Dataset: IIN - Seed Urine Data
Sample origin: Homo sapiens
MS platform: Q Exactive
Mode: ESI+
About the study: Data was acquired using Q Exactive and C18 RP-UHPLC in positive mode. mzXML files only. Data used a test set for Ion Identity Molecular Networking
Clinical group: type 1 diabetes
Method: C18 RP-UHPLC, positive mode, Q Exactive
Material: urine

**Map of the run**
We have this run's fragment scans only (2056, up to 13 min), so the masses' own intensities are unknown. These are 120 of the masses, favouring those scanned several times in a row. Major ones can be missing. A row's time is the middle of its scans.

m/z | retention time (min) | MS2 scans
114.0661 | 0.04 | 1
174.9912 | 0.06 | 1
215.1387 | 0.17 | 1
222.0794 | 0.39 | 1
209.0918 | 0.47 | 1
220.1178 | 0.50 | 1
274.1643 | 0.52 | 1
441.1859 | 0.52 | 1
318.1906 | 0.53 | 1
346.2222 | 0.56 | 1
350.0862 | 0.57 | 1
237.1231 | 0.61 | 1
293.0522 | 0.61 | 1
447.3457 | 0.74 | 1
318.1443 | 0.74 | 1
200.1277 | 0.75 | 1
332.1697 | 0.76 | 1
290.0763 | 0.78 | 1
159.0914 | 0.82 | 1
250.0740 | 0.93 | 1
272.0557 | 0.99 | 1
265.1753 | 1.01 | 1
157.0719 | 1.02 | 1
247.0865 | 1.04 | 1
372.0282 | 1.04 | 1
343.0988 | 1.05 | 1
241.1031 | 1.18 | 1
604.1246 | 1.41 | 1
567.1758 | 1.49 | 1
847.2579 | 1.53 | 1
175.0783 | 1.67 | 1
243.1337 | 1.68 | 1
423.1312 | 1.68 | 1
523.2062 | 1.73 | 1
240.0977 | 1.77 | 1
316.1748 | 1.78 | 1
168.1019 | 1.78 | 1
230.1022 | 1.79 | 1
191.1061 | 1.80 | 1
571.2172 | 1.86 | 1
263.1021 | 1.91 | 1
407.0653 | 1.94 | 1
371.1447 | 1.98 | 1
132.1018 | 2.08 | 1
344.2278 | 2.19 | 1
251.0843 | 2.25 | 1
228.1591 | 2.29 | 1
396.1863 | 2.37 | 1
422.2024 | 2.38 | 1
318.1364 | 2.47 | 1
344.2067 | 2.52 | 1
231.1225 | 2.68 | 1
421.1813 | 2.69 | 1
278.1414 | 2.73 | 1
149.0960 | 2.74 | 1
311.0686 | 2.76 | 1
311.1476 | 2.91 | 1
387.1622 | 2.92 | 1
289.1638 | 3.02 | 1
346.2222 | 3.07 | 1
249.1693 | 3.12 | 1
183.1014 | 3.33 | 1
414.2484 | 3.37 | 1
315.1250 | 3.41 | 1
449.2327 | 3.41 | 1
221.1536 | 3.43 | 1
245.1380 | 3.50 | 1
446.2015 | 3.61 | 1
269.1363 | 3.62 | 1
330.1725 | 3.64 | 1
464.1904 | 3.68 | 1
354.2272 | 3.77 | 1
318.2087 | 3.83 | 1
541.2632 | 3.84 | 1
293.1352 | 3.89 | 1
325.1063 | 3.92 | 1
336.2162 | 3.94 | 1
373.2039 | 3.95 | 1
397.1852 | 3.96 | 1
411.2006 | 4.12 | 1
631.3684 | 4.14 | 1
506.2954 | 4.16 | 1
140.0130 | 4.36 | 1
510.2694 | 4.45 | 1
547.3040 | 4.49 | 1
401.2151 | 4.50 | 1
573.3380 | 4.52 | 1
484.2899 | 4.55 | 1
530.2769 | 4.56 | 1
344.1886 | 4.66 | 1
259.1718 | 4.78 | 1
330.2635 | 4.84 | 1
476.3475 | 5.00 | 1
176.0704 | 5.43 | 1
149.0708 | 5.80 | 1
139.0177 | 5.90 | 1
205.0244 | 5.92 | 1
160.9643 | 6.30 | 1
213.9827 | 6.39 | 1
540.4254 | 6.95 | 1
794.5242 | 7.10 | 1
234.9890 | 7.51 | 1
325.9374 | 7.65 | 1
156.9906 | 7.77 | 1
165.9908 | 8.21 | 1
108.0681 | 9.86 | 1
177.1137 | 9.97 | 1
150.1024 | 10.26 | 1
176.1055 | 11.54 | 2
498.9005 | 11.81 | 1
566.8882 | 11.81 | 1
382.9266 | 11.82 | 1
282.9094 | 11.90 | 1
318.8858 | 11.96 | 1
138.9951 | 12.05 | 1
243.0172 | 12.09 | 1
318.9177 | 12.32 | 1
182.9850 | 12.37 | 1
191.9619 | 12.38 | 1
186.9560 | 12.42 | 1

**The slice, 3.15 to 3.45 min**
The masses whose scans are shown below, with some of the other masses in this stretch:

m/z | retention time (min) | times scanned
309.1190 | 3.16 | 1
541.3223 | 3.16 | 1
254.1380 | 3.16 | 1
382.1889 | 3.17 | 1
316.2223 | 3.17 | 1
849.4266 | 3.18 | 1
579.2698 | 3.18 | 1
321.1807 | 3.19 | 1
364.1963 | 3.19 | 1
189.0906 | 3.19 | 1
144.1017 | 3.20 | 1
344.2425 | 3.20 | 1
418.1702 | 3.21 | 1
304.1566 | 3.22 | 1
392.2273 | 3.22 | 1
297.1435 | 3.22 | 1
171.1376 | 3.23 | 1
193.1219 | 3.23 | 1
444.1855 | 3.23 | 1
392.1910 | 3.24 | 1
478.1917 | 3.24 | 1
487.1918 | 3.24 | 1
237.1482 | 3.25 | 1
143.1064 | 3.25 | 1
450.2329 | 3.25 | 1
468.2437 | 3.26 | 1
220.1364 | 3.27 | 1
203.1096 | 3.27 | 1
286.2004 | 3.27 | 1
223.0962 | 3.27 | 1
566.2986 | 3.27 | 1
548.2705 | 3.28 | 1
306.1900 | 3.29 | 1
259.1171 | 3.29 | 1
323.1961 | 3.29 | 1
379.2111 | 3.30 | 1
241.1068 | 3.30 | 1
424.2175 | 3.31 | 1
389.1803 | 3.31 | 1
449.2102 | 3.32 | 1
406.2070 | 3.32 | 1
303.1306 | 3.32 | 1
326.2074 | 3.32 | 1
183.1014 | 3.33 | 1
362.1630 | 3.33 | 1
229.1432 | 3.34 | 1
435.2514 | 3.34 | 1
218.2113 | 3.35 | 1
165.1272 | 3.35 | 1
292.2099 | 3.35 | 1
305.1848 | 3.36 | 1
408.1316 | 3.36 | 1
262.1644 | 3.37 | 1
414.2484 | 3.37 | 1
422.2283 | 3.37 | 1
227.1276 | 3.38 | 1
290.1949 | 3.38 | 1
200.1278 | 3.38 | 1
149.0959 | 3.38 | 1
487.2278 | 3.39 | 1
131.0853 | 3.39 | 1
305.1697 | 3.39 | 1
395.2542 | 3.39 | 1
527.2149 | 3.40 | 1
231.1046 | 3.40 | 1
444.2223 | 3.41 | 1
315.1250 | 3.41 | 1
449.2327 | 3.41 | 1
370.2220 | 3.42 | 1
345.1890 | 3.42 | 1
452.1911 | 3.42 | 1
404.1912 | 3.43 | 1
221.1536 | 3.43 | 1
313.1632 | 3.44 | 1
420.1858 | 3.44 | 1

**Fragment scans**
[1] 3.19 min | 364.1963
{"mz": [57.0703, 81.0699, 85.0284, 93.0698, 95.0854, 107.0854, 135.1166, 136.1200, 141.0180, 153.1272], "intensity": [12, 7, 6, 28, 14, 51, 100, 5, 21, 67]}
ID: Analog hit: 2-(hydroxymethyl)-6-(6-hydroxy-6-methyl-3-propan-2-ylcyclohex-3-en-1-yl)oxyoxane-3,4,5-triol | CC(C)C1=CCC(C)(O)C(OC2OC(CO)C(O)C(O)C2O)C1 | [M+NH4]+ | delta +13.9793 | +O -H2. 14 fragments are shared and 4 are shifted. Formula C16H26O8, [M+NH4]+. Probably CH2 oxidized to a carbonyl; the site is not known. The link is tentative.
Peak formulas, by exact mass: 153.1272 = C10H17O+; 141.0180 = C6H5O4+; 135.1166 = C10H15+; 107.0854 = C8H11+; 95.0854 = C7H11+; 93.0698 = C7H9+; 85.0284 = C4H5O2+; 81.0699 = C6H9+; 57.0703 = C4H9+

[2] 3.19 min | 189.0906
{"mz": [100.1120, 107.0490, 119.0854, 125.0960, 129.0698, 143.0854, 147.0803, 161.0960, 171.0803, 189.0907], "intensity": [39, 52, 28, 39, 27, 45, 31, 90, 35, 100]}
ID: Composition C12H13O2+; not identified further. May be an in-source fragment.
Peak formulas, by exact mass: 189.0907 = C12H13O2+ (precursor); 171.0803 = C12H11O+ loss of H2O; 161.0960 = C11H13O+ loss of CO; 147.0803 = C10H11O+ loss of C2H2O; 143.0854 = C11H11+ loss of CH2O2; 129.0698 = C10H9+ loss of C2H4O2; 119.0854 = C9H11+ loss of C3H2O2; 107.0490 = C7H7O+ loss of C5H6O

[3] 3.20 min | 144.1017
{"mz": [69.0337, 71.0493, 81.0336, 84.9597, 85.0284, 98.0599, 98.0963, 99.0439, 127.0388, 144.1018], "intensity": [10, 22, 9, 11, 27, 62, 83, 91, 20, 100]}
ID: Composition C7H14NO2+; not identified further.
Peak formulas, by exact mass: 144.1018 = C7H14NO2+ (precursor); 99.0439 = C5H7O2+ loss of C2H7N; 98.0963 = C6H12N+ loss of CH2O2; 98.0599 = C5H8NO+ loss of C2H6O; 85.0284 = C4H5O2+ loss of C3H9N; 81.0336 = C5H5O+; 71.0493 = C4H7O+ loss of C3H7NO; 69.0337 = C4H5O+ loss of C3H9NO

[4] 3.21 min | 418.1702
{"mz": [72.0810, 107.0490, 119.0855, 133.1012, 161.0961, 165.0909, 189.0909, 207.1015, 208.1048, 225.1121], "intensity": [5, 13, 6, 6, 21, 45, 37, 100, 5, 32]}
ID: Composition C18H28NO10+; not identified further.
Peak formulas, by exact mass: 225.1121 = C12H17O4+; 207.1015 = C12H15O3+; 189.0909 = C12H13O2+; 165.0909 = C10H13O2+; 161.0961 = C11H13O+; 133.1012 = C10H13+; 119.0855 = C9H11+; 107.0490 = C7H7O+

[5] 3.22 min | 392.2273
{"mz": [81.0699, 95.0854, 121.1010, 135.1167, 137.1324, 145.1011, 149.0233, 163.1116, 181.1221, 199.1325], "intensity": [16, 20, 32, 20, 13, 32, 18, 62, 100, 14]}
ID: Likely formula C18H30O8 ([M+NH4]+, ion C18H34NO8+).
Peak formulas, by exact mass: 199.1325 = C11H19O3+; 181.1221 = C11H17O2+; 163.1116 = C11H15O+; 149.0233 = C8H5O3+; 145.1011 = C11H13+; 137.1324 = C10H17+; 135.1167 = C10H15+; 121.1010 = C9H13+; 95.0854 = C7H11+; 81.0699 = C6H9+

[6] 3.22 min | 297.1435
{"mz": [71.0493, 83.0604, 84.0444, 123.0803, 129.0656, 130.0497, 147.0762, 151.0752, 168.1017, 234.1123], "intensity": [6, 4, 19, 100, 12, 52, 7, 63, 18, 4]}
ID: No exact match. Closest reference: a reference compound, NC(=O)CCC(NC(=O)CCc1ccccc1)C(=O)O ([M+H]+ 279.1339), shifted by +18.0106 (+H2O). 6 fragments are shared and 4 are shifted. That gives C14H21N2O5+. Probably water added: a hydrated form, or a less dehydrated ion of the same compound; the site is not known. The link is tentative.
Peak formulas, by exact mass: 168.1017 = C9H14NO2+; 151.0752 = C9H11O2+; 147.0762 = C5H11N2O3+; 130.0497 = C5H8NO3+; 129.0656 = C5H9N2O2+; 123.0803 = C8H11O+; 84.0444 = C4H6NO+; 83.0604 = C4H7N2+

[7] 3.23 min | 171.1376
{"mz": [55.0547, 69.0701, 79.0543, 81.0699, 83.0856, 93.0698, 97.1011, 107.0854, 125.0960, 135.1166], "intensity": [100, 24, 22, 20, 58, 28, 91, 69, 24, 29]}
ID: Composition C10H19O2+; not identified further.
Peak formulas, by exact mass: 135.1166 = C10H15+ loss of 2 H2O; 125.0960 = C8H13O+ loss of C2H6O; 107.0854 = C8H11+; 97.1011 = C7H13+ loss of C3H6O2; 93.0698 = C7H9+; 83.0856 = C6H11+ loss of C4H8O2; 81.0699 = C6H9+ loss of C4H10O2; 79.0543 = C6H7+; 69.0701 = C5H9+; 55.0547 = C4H7+

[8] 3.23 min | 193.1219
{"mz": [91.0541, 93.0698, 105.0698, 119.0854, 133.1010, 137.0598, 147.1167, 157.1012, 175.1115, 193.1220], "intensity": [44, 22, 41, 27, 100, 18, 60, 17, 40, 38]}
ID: [M+H-H2O]+ of C12H18O3; probably Jasmonic acid, CCC=CCC1C(=O)CCC1CC(=O)O or a near isomer.
Peak formulas, by exact mass: 193.1220 = C12H17O2+ (precursor); 175.1115 = C12H15O+ loss of H2O; 157.1012 = C12H13+ loss of 2 H2O; 147.1167 = C11H15+ loss of CH2O2; 137.0598 = C8H9O2+ loss of C4H8; 133.1010 = C10H13+ loss of C2H4O2; 119.0854 = C9H11+ loss of C3H6O2; 105.0698 = C8H9+ loss of C4H8O2; 93.0698 = C7H9+; 91.0541 = C7H7+
Structure candidates for C12H18O3 [M+H-H2O]+, most likely first: Jasmonic acid, CCC=CCC1C(=O)CCC1CC(=O)O 0.45; none of these 0.55

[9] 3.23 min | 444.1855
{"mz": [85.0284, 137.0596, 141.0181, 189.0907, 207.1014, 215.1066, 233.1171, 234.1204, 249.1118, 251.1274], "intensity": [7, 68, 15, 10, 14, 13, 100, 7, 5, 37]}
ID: Likely formula C20H26O10 ([M+NH4]+, ion C20H30NO10+).
Peak formulas, by exact mass: 251.1274 = C14H19O4+; 249.1118 = C14H17O4+; 233.1171 = C14H17O3+; 215.1066 = C14H15O2+; 207.1014 = C12H15O3+; 189.0907 = C12H13O2+; 141.0181 = C6H5O4+; 137.0596 = C8H9O2+; 85.0284 = C4H5O2+
Structure candidates for C20H26O10 [M+NH4]+, most likely first: delta-CEHC glucuronide, Cc1cc(OC2OC(C(=O)O)C(O)C(O)C2O)cc2c1OC(C)(CCC(=O)O)CC2 0.14; none of these 0.86

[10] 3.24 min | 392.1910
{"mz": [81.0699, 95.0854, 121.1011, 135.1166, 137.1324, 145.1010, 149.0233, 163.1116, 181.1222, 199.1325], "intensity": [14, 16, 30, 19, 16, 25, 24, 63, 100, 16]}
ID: Likely formula C17H26O9 ([M+NH4]+, ion C17H30NO9+).
Peak formulas, by exact mass: 199.1325 = C11H19O3+; 181.1222 = C11H17O2+; 163.1116 = C11H15O+; 149.0233 = C8H5O3+; 145.1010 = C11H13+; 137.1324 = C10H17+; 135.1166 = C10H15+; 121.1011 = C9H13+; 95.0854 = C7H11+; 81.0699 = C6H9+

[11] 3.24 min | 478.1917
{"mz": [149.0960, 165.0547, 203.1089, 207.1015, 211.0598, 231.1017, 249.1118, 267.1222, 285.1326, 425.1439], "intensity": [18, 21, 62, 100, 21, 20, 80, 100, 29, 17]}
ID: Likely formula C20H28O12 ([M+NH4]+, ion C20H32NO12+).
Peak formulas, by exact mass: 425.1439 = C20H25O10+ loss of 2 H2O + NH3; 285.1326 = C14H21O6+; 267.1222 = C14H19O5+; 249.1118 = C14H17O4+; 231.1017 = C14H15O3+; 211.0598 = C10H11O5+; 207.1015 = C12H15O3+; 165.0547 = C9H9O3+; 149.0960 = C10H13O+

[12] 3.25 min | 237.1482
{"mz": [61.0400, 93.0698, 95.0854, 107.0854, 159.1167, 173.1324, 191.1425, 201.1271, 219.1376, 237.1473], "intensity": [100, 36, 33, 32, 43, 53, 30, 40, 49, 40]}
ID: Composition C14H21O3+; not identified further.
Peak formulas, by exact mass: 237.1473 = C14H21O3+ (precursor); 219.1376 = C14H19O2+ loss of H2O; 201.1271 = C14H17O+ loss of 2 H2O; 191.1425 = C13H19O+ loss of CH2O2; 173.1324 = C13H17+ loss of CH2O2 + H2O; 159.1167 = C12H15+ loss of C2H6O3; 107.0854 = C8H11+; 95.0854 = C7H11+; 93.0698 = C7H9+

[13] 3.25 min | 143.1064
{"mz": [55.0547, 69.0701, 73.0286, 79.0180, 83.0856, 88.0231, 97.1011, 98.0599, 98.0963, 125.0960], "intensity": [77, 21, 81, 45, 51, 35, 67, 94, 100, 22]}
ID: Neutral losses: H2O to 125.0960, CH2O2 to 97.1011, C2H4O2 to 83.0856. Fragments with one fitting formula: 125.0960 C8H13O+, 98.0963 C6H12N+, 98.0599 C5H8NO+, 97.1011 C7H13+, 83.0856 C6H11+, 73.0286 C3H5O2+, 69.0701 C5H9+, 55.0547 C4H7+.

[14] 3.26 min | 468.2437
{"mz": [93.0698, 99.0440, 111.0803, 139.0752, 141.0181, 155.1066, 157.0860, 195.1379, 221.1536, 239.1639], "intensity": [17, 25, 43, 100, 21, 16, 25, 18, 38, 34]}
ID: Likely formula C20H34O11 ([M+NH4]+, ion C20H38NO11+).
Peak formulas, by exact mass: 239.1639 = C14H23O3+; 221.1536 = C14H21O2+; 195.1379 = C12H19O2+; 157.0860 = C8H13O3+; 155.1066 = C9H15O2+; 141.0181 = C6H5O4+; 139.0752 = C8H11O2+; 111.0803 = C7H11O+; 99.0440 = C5H7O2+; 93.0698 = C7H9+

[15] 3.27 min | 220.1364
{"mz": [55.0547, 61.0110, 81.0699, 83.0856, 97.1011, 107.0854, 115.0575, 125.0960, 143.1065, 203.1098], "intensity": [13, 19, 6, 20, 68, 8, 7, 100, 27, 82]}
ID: Composition C10H22NO2S+; not identified further. Class: Lactones.
Peak formulas, by exact mass: 203.1098 = C10H19O2S+ loss of NH3; 143.1065 = C8H15O2+ loss of C2H7NS; 125.0960 = C8H13O+; 115.0575 = C6H11S+; 107.0854 = C8H11+; 97.1011 = C7H13+; 83.0856 = C6H11+; 81.0699 = C6H9+; 61.0110 = C2H5S+; 55.0547 = C4H7+

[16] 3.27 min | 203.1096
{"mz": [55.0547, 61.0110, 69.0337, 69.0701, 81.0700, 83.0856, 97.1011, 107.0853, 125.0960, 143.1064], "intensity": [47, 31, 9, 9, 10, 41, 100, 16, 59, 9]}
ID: Composition C10H19O2S+; not identified further.
Peak formulas, by exact mass: 143.1064 = C8H15O2+ loss of C2H4S; 125.0960 = C8H13O+ loss of C2H6OS; 107.0853 = C8H11+; 97.1011 = C7H13+; 83.0856 = C6H11+; 81.0700 = C6H9+; 69.0701 = C5H9+; 69.0337 = C4H5O+; 61.0110 = C2H5S+; 55.0547 = C4H7+

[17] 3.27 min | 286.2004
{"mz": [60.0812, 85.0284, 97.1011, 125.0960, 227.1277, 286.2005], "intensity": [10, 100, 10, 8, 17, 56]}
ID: Composition C15H28NO4+; not identified further. Class: Fatty Acyls.
Peak formulas, by exact mass: 286.2005 = C15H28NO4+ (precursor); 227.1277 = C12H19O4+ loss of C3H9N; 125.0960 = C8H13O+; 97.1011 = C7H13+; 85.0284 = C4H5O2+; 60.0812 = C3H10N+

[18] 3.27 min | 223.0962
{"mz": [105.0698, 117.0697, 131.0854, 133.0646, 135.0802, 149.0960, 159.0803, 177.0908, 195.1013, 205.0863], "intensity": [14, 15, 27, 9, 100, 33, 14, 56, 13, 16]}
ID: Composition C12H15O4+; not identified further.
Peak formulas, by exact mass: 205.0863 = C12H13O3+ loss of H2O; 195.1013 = C11H15O3+ loss of CO; 177.0908 = C11H13O2+ loss of CH2O2; 159.0803 = C11H11O+ loss of CH2O2 + H2O; 149.0960 = C10H13O+ loss of C2H2O3; 135.0802 = C9H11O+ loss of C3H4O3; 133.0646 = C9H9O+ loss of C3H6O3; 131.0854 = C10H11+ loss of C2H4O4; 117.0697 = C9H9+; 105.0698 = C8H9+

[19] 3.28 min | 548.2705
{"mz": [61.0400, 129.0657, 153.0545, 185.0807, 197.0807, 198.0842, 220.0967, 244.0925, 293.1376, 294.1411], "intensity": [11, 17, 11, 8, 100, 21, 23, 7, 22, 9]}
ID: Fragments with one fitting formula: 153.0545 C8H9O3+, 129.0657 C5H9N2O2+. Tentative formulas, best first: C26H38N5O8+ 0.14.

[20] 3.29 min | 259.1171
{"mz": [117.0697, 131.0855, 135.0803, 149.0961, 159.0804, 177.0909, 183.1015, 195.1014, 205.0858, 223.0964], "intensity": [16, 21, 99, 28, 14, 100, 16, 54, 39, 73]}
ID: Likely formula C12H18O6 ([M+H]+, ion C12H19O6+).
Peak formulas, by exact mass: 223.0964 = C12H15O4+ loss of 2 H2O; 205.0858 = C12H13O3+ loss of 3 H2O; 195.1014 = C11H15O3+ loss of CH2O2 + H2O; 183.1015 = C10H15O3+ loss of C2H4O3; 177.0909 = C11H13O2+; 159.0804 = C11H11O+; 149.0961 = C10H13O+; 135.0803 = C9H11O+; 131.0855 = C10H11+; 117.0697 = C9H9+

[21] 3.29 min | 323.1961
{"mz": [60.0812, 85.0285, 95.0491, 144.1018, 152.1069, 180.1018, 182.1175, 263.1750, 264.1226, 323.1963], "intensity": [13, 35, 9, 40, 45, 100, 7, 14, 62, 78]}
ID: Likely formula C17H26N2O4 ([M+H]+, ion C17H27N2O4+).
Peak formulas, by exact mass: 323.1963 = C17H27N2O4+ (precursor); 264.1226 = C14H18NO4+ loss of C3H9N; 263.1750 = C15H23N2O2+ loss of C2H4O2; 182.1175 = C10H16NO2+; 180.1018 = C10H14NO2+; 152.1069 = C9H14NO+; 144.1018 = C7H14NO2+; 95.0491 = C6H7O+; 85.0285 = C4H5O2+; 60.0812 = C3H10N+
Structure candidates for C17H26N2O4 [M+H]+, most likely first: CCCCc1ccc(C(=O)OC(CC(=O)[O-])C[N+](C)(C)C)nc1 (in silico) 0.17; none of these 0.83

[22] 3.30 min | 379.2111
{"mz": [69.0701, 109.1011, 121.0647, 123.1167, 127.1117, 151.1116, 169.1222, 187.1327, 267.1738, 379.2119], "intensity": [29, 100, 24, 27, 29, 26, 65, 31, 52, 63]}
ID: Likely formula C21H30O6 ([M+H]+, ion C21H31O6+).
Peak formulas, by exact mass: 379.2119 = C21H31O6+ (precursor); 267.1738 = C19H23O+; 187.1327 = C10H19O3+; 169.1222 = C10H17O2+; 151.1116 = C10H15O+; 127.1117 = C8H15O+; 123.1167 = C9H15+; 121.0647 = C8H9O+; 109.1011 = C8H13+; 69.0701 = C5H9+

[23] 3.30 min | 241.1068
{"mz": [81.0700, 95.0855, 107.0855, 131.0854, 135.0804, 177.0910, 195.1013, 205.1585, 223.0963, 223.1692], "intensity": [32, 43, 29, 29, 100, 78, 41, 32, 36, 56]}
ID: Appears at about the same time as scan 20, and together they fit one molecule, C12H18O6, as [M+H]+ there and [M+H-H2O]+ here. That would make the ion C12H17O5+.
Peak formulas, by exact mass: 223.0963 = C12H15O4+ loss of H2O; 195.1013 = C11H15O3+ loss of CH2O2; 177.0910 = C11H13O2+ loss of CH2O2 + H2O; 135.0804 = C9H11O+; 131.0854 = C10H11+; 107.0855 = C8H11+; 95.0855 = C7H11+; 81.0700 = C6H9+

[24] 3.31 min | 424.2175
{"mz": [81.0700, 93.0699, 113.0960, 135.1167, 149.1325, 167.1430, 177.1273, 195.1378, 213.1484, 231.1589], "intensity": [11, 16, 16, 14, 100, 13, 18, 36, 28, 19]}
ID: Likely formula C18H30O10 ([M+NH4]+, ion C18H34NO10+).
Peak formulas, by exact mass: 231.1589 = C12H23O4+; 213.1484 = C12H21O3+; 195.1378 = C12H19O2+; 177.1273 = C12H17O+; 167.1430 = C11H19O+; 149.1325 = C11H17+; 135.1167 = C10H15+; 113.0960 = C7H13O+; 93.0699 = C7H9+; 81.0700 = C6H9+

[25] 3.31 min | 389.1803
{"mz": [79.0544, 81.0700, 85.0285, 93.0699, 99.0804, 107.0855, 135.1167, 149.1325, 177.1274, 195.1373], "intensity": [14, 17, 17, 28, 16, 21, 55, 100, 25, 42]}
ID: Comes out with scan 24, and together they fit one molecule, C18H30O10, as [M+NH4]+ there and [M+H-H2O]+ here. That would make the ion C18H29O9+.
Peak formulas, by exact mass: 195.1373 = C12H19O2+; 177.1274 = C12H17O+; 149.1325 = C11H17+; 135.1167 = C10H15+; 107.0855 = C8H11+; 99.0804 = C6H11O+; 93.0699 = C7H9+; 85.0285 = C4H5O2+; 81.0700 = C6H9+; 79.0544 = C6H7+

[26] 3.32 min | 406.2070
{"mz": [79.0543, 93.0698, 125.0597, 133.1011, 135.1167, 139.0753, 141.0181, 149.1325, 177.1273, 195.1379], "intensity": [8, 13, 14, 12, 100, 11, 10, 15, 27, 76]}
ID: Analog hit: 2-[2-[(Z)-pent-2-enyl]-3-[3,4,5-trihydroxy-6-(hydroxymethyl)oxan-2-yl]oxycyclopentyl]acetic acid | CCC=CCC1C(CC(=O)O)CCC1OC1OC(CO)C(O)C(O)C1O | [M+NH4]+ | delta +13.9793 | +O -H2. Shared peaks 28, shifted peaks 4. Formula C18H28O9, [M+NH4]+. Reads as CH2 oxidized to a carbonyl. The link is tentative.
Peak formulas, by exact mass: 195.1379 = C12H19O2+; 177.1273 = C12H17O+; 149.1325 = C11H17+; 141.0181 = C6H5O4+; 139.0753 = C8H11O2+; 135.1167 = C10H15+; 133.1011 = C10H13+; 125.0597 = C7H9O2+; 93.0698 = C7H9+; 79.0543 = C6H7+

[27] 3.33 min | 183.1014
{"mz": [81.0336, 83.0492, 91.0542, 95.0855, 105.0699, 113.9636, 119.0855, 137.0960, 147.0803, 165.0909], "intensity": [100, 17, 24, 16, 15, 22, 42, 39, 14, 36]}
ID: Composition C10H15O3+; not identified further.
Peak formulas, by exact mass: 165.0909 = C10H13O2+ loss of H2O; 147.0803 = C10H11O+ loss of 2 H2O; 137.0960 = C9H13O+ loss of CH2O2; 119.0855 = C9H11+ loss of CH2O2 + H2O; 105.0699 = C8H9+ loss of C2H6O3; 95.0855 = C7H11+ loss of C3H4O3; 91.0542 = C7H7+ loss of C3H8O3; 83.0492 = C5H7O+; 81.0336 = C5H5O+

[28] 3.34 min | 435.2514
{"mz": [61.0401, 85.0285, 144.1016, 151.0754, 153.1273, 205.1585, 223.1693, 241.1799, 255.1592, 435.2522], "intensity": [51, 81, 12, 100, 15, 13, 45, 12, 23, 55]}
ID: Tentative formulas, best first: C20H39N2O6S+ 0.51. Top candidate: [M+H]+ of C20H38N2O6S. Under C20H39N2O6S+: assigned ions: 255.1592 C14H23O4+, 241.1799 C14H25O3+, 223.1693 C14H23O2+, 205.1585 C14H21O+, 153.1273 C10H17O+, 151.0754 C9H11O2+, 144.1016 C7H14NO2+, 85.0285 C4H5O2+.

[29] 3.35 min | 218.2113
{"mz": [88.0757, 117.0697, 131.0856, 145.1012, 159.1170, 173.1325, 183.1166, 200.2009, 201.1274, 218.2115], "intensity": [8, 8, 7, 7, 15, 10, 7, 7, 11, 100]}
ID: Tentative composition C12H28NO2+.

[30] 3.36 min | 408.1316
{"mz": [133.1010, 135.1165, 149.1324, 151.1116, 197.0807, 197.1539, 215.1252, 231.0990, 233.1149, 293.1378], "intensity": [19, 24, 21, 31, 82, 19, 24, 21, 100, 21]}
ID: Tentative composition C16H26NO9S+.
Peak formulas, by exact mass: 197.1539 = C12H21O2+; 197.0807 = C10H13O4+; 151.1116 = C10H15O+; 149.1324 = C11H17+; 135.1165 = C10H15+; 133.1010 = C10H13+
Structure candidates for C16H22O9S [M+NH4]+, most likely first: COc1c(O)c(C)c(CC=C(C)CCC(=O)O)c(OS(=O)(=O)O)c1OC 0.11; none of these 0.89

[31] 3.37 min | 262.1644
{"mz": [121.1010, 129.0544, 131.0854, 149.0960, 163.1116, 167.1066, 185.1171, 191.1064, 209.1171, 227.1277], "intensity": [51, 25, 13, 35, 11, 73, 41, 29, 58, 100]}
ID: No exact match. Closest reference: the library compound, CCCCCCC(C(=O)O)C(O)CC(=O)O ([M+NH4]+ 250.1649), shifted by +12.0000 (+C). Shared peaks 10, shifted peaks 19. Ion C12H24NO5+, neutral C12H20O5. The link is tentative.
Peak formulas, by exact mass: 227.1277 = C12H19O4+ loss of H2O + NH3; 209.1171 = C12H17O3+ loss of 2 H2O + NH3; 191.1064 = C12H15O2+; 185.1171 = C10H17O3+ loss of C2H7NO2; 167.1066 = C10H15O2+; 163.1116 = C11H15O+; 149.0960 = C10H13O+; 131.0854 = C10H11+; 121.1010 = C9H13+

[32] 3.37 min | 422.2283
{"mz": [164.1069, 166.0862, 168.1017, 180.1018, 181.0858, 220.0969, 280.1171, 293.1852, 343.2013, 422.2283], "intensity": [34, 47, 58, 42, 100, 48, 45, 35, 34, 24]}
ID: Ion C21H32N3O6+; neutral C21H31N3O6, RDBE 8; structure open.
Peak formulas, by exact mass: 422.2283 = C21H32N3O6+ (precursor); 343.2013 = C20H27N2O3+ loss of CH5NO3; 293.1852 = C16H25N2O3+; 280.1171 = C14H18NO5+; 220.0969 = C12H14NO3+; 181.0858 = C10H13O3+; 180.1018 = C10H14NO2+; 168.1017 = C9H14NO2+; 166.0862 = C9H12NO2+; 164.1069 = C10H14NO+

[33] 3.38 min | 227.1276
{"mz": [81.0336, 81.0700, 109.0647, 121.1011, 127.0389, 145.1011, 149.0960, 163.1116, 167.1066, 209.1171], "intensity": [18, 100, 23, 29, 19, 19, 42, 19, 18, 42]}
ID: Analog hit: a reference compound | CC(=O)CCCCC(=O)CCCCC(=O)O | [M+H-H2O]+ | delta +15.9949 | +O. (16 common, 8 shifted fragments) That gives C12H19O4+. The link is tentative.
Peak formulas, by exact mass: 209.1171 = C12H17O3+ loss of H2O; 167.1066 = C10H15O2+ loss of C2H4O2; 163.1116 = C11H15O+ loss of CH2O2 + H2O; 149.0960 = C10H13O+ loss of C2H6O3; 127.0389 = C6H7O3+; 121.1011 = C9H13+; 109.0647 = C7H9O+; 81.0700 = C6H9+; 81.0336 = C5H5O+

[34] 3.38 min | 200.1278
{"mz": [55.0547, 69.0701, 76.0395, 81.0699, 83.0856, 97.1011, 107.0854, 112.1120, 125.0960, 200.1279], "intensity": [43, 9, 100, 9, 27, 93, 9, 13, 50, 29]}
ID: Composition C10H18NO3+; not identified further. Class: Carboxylic acids and derivatives.
Peak formulas, by exact mass: 200.1279 = C10H18NO3+ (precursor); 125.0960 = C8H13O+ loss of C2H5NO2; 112.1120 = C7H14N+ loss of C3H4O3; 107.0854 = C8H11+ loss of C2H7NO3; 97.1011 = C7H13+; 83.0856 = C6H11+; 81.0699 = C6H9+; 76.0395 = C2H6NO2+; 69.0701 = C5H9+; 55.0547 = C4H7+

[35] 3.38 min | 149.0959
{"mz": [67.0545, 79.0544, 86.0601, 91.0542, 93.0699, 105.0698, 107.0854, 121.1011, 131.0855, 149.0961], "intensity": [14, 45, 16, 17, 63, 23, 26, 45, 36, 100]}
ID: Composition C10H13O+; not identified further.
Peak formulas, by exact mass: 149.0961 = C10H13O+ (precursor); 131.0855 = C10H11+ loss of H2O; 121.1011 = C9H13+ loss of CO; 107.0854 = C8H11+ loss of C2H2O; 105.0698 = C8H9+ loss of C2H4O; 93.0699 = C7H9+ loss of C3H4O; 91.0542 = C7H7+ loss of C3H6O; 79.0544 = C6H7+ loss of C4H6O; 67.0545 = C5H7+ loss of C5H6O

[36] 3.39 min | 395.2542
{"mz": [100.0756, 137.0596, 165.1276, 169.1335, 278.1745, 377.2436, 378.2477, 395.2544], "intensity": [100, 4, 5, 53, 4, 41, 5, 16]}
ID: Tentative composition C21H35N2O5+.
Peak formulas, by exact mass: 395.2544 = C21H35N2O5+ (precursor); 377.2436 = C21H33N2O4+ loss of H2O; 169.1335 = C9H17N2O+; 165.1276 = C11H17O+; 100.0756 = C5H10NO+

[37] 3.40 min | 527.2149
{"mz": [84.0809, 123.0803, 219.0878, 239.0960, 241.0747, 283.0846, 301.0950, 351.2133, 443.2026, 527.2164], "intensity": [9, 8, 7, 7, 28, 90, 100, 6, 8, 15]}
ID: Fragments with one fitting formula: 123.0803 C8H11O+, 84.0809 C5H10N+.

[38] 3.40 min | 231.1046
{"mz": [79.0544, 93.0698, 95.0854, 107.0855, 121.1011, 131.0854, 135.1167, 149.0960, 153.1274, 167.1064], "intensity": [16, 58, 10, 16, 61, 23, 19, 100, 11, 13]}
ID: Likely formula C11H18O3S ([M+H]+, ion C11H19O3S+).
Peak formulas, by exact mass: 167.1064 = C10H15O2+ loss of CH4OS; 153.1274 = C10H17O+ loss of CH2O2S; 149.0960 = C10H13O+; 135.1167 = C10H15+ loss of CH4O3S; 131.0854 = C10H11+; 121.1011 = C9H13+; 107.0855 = C8H11+; 95.0854 = C7H11+; 93.0698 = C7H9+; 79.0544 = C6H7+

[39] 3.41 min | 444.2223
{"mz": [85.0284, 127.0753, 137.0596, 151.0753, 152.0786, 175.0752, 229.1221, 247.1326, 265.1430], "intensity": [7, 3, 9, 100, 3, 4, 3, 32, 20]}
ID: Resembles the [M+NH4]+ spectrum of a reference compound (COc1c(CCC(=O)O)cccc1OC1OC(CO)C(O)C(O)C1O, m/z 376.1602); the precursor differs by +C5H8. (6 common, 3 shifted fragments) Likely C21H30O9, observed as [M+NH4]+. The link is tentative.
Peak formulas, by exact mass: 265.1430 = C15H21O4+; 247.1326 = C15H19O3+; 151.0753 = C9H11O2+; 137.0596 = C8H9O2+; 85.0284 = C4H5O2+

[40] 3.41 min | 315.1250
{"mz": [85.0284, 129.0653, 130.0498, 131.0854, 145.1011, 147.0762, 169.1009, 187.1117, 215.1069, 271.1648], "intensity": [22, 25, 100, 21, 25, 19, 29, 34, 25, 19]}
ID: Fragments with one fitting formula: 169.1009 C13H13+, 145.1011 C11H13+, 131.0854 C10H11+, 129.0653 C5H9N2O2+, 85.0284 C4H5O2+.

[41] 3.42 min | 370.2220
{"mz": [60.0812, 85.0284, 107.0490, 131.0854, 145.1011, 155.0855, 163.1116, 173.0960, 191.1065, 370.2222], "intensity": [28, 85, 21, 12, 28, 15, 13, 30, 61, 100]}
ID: Lipid: CAR 12:3;O2 (C19H31NO6, [M+H]+).
Peak formulas, by exact mass: 370.2222 = C19H32NO6+ (precursor); 191.1065 = C12H15O2+; 173.0960 = C12H13O+; 163.1116 = C11H15O+; 155.0855 = C12H11+; 145.1011 = C11H13+; 131.0854 = C10H11+; 107.0490 = C7H7O+; 85.0284 = C4H5O2+; 60.0812 = C3H10N+

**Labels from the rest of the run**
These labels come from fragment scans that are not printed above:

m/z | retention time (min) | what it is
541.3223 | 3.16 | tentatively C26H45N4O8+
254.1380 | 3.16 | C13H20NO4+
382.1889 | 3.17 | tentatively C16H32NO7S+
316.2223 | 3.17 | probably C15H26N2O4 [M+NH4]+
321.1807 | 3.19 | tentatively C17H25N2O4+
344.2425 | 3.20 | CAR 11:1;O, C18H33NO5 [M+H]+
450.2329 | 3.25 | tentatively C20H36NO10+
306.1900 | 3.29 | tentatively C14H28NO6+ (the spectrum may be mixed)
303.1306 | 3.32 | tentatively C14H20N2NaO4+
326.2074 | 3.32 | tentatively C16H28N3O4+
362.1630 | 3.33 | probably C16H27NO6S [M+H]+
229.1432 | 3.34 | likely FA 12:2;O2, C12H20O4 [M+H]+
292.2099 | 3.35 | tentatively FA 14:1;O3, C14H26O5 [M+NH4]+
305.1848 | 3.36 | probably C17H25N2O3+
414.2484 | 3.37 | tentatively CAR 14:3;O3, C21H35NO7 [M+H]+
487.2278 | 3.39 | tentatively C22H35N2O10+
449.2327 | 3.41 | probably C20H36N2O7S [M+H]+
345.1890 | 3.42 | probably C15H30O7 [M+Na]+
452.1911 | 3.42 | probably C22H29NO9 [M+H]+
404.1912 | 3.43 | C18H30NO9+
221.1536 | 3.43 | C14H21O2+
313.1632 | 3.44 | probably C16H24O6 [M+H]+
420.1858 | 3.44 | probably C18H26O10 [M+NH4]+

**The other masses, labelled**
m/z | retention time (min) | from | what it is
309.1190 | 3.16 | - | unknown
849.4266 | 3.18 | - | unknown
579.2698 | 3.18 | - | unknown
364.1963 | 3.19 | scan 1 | probably C16H26O8 [M+NH4]+
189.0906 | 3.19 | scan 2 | C12H13O2+
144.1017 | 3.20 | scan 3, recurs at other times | C7H14NO2+ (perhaps background, or a peak's tail)
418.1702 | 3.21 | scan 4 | C18H28NO10+
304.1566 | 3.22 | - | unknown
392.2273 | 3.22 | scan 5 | probably C18H30O8 [M+NH4]+
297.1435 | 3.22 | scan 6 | C14H21N2O5+
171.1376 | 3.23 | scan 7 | C10H19O2+
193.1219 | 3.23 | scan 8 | likely Jasmonic acid or an isomer, C12H18O3 [M+H-H2O]+
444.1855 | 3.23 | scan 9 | probably C20H26O10 [M+NH4]+
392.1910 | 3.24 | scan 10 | probably C17H26O9 [M+NH4]+
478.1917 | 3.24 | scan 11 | probably C20H28O12 [M+NH4]+
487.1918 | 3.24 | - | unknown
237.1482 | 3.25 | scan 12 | C14H21O3+
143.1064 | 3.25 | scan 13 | unknown
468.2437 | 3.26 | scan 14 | probably C20H34O11 [M+NH4]+
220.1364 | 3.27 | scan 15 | C10H22NO2S+
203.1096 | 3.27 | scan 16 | C10H19O2S+
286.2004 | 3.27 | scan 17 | C15H28NO4+
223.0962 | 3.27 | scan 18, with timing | probably [M+H-2H2O]+ of the molecule that gives 259.1171 (C12H18O6)
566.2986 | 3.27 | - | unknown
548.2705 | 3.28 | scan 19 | unknown
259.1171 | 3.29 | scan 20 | probably C12H18O6 [M+H]+
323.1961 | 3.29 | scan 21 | probably C17H26N2O4 [M+H]+
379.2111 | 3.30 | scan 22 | probably C21H30O6 [M+H]+
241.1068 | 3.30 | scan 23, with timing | probably [M+H-H2O]+ of the molecule that gives 259.1171 (C12H18O6)
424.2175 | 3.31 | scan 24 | probably C18H30O10 [M+NH4]+
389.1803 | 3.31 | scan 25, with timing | probably [M+H-H2O]+ of the molecule that gives 424.2175 (C18H30O10)
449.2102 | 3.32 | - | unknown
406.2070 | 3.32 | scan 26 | probably C18H28O9 [M+NH4]+
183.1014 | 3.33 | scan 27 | C10H15O3+
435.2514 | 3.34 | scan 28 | unknown
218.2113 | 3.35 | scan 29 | tentatively C12H28NO2+
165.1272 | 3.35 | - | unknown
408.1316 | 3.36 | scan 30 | tentatively C16H26NO9S+
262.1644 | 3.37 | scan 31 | probably C12H20O5 [M+NH4]+
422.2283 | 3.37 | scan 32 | C21H32N3O6+
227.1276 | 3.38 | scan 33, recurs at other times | C12H19O4+ (perhaps background, or a peak's tail)
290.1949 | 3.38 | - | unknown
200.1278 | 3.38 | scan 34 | C10H18NO3+
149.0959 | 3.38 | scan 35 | C10H13O+
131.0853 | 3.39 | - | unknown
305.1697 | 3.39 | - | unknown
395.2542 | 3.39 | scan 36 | tentatively C21H35N2O5+
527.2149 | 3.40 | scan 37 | unknown
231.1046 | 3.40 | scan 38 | probably C11H18O3S [M+H]+
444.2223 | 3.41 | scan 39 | probably C21H30O9 [M+NH4]+
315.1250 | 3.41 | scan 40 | unknown
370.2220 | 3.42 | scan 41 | CAR 12:3;O2, C19H31NO6 [M+H]+

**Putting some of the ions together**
- At 3.29 min, 3 masses probably come from one molecule, C12H18O6: 259.1171 [M+H]+, 241.1068 [M+H-H2O]+ and 223.0962 [M+H-2H2O]+.
- At 3.31 min, 2 masses probably come from one molecule, C18H30O10: 424.2175 [M+NH4]+ and 389.1803 [M+H-H2O]+.